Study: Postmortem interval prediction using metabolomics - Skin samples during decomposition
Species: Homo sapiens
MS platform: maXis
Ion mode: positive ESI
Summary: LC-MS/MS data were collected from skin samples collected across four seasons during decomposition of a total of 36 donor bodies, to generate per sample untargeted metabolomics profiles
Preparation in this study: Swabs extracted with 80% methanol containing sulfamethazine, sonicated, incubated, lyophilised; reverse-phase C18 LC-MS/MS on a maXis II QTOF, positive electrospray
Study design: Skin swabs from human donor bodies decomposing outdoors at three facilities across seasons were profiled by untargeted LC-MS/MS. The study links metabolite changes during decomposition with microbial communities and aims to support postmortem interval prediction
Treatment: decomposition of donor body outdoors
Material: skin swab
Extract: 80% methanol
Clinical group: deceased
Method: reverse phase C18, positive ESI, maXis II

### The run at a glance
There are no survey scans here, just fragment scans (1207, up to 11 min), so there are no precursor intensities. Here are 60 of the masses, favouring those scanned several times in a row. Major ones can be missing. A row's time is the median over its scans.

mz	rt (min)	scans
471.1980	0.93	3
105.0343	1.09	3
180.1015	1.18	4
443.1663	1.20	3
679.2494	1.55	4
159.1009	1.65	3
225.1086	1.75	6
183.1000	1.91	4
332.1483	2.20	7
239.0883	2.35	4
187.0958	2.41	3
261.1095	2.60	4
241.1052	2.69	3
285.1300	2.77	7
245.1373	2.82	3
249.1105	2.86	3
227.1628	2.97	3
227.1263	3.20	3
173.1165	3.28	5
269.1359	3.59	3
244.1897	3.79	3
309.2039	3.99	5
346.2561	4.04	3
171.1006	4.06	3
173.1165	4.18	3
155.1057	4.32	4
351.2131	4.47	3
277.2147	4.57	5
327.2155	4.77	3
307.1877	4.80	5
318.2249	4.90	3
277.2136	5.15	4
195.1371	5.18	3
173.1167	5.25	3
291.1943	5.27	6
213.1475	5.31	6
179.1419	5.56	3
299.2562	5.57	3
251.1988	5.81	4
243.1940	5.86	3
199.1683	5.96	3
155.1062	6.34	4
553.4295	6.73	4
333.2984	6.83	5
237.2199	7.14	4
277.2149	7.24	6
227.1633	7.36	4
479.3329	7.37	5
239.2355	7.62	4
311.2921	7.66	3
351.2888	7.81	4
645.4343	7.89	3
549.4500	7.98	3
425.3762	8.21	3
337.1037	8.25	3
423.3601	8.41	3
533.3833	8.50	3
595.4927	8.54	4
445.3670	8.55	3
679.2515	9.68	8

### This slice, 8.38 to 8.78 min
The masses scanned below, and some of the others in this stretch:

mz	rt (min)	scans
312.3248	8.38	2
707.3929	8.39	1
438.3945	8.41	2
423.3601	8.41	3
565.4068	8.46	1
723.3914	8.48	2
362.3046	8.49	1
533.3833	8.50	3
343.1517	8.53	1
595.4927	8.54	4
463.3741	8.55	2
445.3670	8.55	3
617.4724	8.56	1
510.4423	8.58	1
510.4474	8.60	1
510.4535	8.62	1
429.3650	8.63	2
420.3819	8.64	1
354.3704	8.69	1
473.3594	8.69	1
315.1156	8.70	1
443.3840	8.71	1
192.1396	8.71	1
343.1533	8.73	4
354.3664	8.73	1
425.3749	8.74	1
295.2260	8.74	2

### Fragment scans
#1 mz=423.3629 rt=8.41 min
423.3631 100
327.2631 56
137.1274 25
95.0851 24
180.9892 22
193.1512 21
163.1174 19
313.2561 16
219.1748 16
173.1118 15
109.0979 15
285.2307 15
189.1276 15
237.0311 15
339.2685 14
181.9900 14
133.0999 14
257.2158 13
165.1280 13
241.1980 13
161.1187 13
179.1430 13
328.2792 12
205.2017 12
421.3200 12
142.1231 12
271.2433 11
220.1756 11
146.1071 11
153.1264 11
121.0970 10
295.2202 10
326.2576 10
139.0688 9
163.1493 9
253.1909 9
Ion formula probably C30H47O+. This scan alone may not settle the call. Some main peaks are unassigned, so the spectrum may be mixed.

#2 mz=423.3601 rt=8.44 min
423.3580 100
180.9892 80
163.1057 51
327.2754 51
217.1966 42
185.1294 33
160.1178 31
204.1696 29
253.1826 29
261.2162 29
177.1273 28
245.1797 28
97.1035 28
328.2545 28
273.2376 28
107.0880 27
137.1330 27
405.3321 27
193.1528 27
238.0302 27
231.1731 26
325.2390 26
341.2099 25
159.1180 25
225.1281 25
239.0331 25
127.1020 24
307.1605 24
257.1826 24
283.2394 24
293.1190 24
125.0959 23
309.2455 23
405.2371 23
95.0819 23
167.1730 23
Ion formula probably C30H47O+. This scan alone may not settle the call. Some main peaks are unassigned, so the spectrum may be mixed.

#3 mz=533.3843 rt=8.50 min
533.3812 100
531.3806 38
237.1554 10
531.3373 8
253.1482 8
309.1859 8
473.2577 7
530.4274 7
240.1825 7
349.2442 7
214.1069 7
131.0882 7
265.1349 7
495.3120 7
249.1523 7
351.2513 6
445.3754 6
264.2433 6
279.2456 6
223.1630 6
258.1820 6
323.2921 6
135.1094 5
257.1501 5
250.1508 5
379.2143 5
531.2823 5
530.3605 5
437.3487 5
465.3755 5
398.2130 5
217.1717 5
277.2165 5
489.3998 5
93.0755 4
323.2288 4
Ion formula probably C30H54NaO6+. This ion alone may not settle the call.

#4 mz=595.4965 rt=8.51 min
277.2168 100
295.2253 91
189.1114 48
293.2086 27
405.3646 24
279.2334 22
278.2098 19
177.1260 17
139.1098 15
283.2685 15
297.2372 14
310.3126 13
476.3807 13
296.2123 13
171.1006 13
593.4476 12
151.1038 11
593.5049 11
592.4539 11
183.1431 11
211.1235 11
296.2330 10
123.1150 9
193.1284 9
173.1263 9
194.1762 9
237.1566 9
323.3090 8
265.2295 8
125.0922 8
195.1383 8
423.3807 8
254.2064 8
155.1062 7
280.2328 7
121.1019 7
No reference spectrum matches. No formula scored well. Low-mass fragments fit 121.1019 C9H13+.

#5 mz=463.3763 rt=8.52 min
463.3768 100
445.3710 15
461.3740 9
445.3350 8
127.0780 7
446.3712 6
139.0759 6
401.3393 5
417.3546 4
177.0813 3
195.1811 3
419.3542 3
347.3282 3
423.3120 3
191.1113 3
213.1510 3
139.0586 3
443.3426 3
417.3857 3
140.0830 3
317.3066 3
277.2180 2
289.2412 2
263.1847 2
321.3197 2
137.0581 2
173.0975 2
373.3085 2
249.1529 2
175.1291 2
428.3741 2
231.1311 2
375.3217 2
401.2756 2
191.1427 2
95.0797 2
Ion formula probably C29H51O4+. This scan alone may not settle the call.

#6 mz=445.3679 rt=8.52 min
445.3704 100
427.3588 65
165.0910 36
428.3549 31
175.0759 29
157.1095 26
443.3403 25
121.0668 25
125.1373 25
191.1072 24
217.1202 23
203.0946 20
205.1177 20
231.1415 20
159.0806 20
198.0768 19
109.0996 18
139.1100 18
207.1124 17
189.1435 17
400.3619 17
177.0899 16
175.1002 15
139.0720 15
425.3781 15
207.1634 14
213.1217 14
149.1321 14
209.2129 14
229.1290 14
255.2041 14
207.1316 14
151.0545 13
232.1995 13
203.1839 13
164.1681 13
Ion formula probably C29H49O3+. This scan alone may not settle the call.

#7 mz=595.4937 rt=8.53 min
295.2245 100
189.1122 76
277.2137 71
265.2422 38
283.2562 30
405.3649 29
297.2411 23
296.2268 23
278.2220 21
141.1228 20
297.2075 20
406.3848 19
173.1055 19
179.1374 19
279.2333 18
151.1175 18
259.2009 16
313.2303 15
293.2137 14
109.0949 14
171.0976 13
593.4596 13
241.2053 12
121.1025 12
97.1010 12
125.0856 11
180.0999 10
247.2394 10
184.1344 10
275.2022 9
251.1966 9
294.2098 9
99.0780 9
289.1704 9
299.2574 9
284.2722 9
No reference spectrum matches. No formula scored well. Low-mass fragments fit 121.1025 C9H13+, 97.1010 C7H13+.

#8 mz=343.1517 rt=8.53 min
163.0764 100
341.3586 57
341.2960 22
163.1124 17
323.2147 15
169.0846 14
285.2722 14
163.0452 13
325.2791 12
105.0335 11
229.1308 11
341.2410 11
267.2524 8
Tentatively Di(propylene glycol) dibenzoate, CC(COCC(C)OC(=O)c1ccccc1)OC(=O)c1ccccc1 (C20H22O5, [M+H]+).

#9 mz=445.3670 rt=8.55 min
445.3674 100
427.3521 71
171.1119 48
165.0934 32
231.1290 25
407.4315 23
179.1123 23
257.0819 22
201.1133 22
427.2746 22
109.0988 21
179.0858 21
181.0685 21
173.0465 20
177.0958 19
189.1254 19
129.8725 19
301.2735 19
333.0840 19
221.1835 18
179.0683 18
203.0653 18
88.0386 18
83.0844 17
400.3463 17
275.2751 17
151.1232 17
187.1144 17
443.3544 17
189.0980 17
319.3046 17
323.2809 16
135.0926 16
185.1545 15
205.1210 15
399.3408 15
Ion formula probably C29H49O3+. This scan alone may not settle the call. Some main peaks are unassigned, so the spectrum may be mixed.

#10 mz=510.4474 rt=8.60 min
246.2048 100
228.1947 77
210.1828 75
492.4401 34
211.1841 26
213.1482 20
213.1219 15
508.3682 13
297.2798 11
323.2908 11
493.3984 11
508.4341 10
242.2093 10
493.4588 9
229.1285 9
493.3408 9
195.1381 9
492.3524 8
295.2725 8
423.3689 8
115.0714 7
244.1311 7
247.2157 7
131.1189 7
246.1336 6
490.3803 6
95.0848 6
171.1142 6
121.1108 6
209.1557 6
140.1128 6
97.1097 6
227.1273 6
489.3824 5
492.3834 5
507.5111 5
Ion formula probably C31H60NO4+. This scan alone may not settle the call.
Peak formulas, by exact mass:
- 95.0848: C7H11+
- 195.1381: C12H19O2+
- 209.1557: C13H21O2+
- 213.1482: C12H21O3+
- 227.1273: C12H19O4+
- 228.1947: C13H26NO2+
- 242.2093: C14H28NO2+
- 246.2048: C13H28NO3+
- 297.2798: C19H37O2+
- 492.4401: C31H58NO3+ loss of H2O

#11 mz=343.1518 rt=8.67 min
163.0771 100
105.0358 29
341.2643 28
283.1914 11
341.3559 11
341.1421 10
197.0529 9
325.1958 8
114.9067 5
Likely Di(propylene glycol) dibenzoate, CC(COCC(C)OC(=O)c1ccccc1)OC(=O)c1ccccc1 (C20H22O5, [M+H]+).
Structure candidates for C20H22O5 [M+H]+, most likely first:
- 0.71 Di(propylene glycol) dibenzoate, CC(COCC(C)OC(=O)c1ccccc1)OC(=O)c1ccccc1
- 0.29 other
Peak formulas, by exact mass:
- 163.0771: C10H11O2+

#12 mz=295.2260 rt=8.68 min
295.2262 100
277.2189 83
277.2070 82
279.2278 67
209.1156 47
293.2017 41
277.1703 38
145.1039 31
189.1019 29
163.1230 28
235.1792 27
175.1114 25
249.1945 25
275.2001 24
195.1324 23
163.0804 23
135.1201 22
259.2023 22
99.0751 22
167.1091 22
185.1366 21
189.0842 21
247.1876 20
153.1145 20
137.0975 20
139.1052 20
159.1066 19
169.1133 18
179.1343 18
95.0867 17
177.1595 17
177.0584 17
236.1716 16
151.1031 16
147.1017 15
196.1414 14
Ion formula probably C18H31O3+. Some main peaks are unassigned, so the spectrum may be mixed.

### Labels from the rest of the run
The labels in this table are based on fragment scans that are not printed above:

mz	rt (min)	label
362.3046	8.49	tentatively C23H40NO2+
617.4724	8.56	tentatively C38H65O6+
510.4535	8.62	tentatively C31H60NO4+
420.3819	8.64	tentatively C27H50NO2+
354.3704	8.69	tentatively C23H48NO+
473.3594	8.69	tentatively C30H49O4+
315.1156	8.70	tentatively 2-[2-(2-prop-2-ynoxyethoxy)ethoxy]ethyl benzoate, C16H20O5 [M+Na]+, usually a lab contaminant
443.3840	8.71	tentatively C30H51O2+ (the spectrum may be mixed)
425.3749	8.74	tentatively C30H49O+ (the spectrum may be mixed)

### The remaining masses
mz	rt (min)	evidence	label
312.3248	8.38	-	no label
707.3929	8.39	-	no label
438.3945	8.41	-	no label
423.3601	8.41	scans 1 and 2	tentatively C30H47O+ (the spectrum may be mixed)
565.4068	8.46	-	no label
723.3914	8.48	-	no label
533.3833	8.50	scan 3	tentatively C30H54NaO6+
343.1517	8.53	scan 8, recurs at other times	tentatively Di(propylene glycol) dibenzoate, C20H22O5 [M+H]+, usually a lab contaminant (perhaps background, or a peak's tail)
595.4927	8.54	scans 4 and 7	no label
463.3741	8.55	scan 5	tentatively C29H51O4+
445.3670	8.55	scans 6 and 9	tentatively C29H49O3+
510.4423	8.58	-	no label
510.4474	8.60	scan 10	tentatively C31H60NO4+
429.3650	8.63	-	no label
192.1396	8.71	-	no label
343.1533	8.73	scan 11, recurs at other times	likely Di(propylene glycol) dibenzoate, C20H22O5 [M+H]+, usually a lab contaminant (perhaps background, or a peak's tail)
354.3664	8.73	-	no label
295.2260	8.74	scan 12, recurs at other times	tentatively C18H31O3+ (the spectrum may be mixed) (perhaps background, or a peak's tail)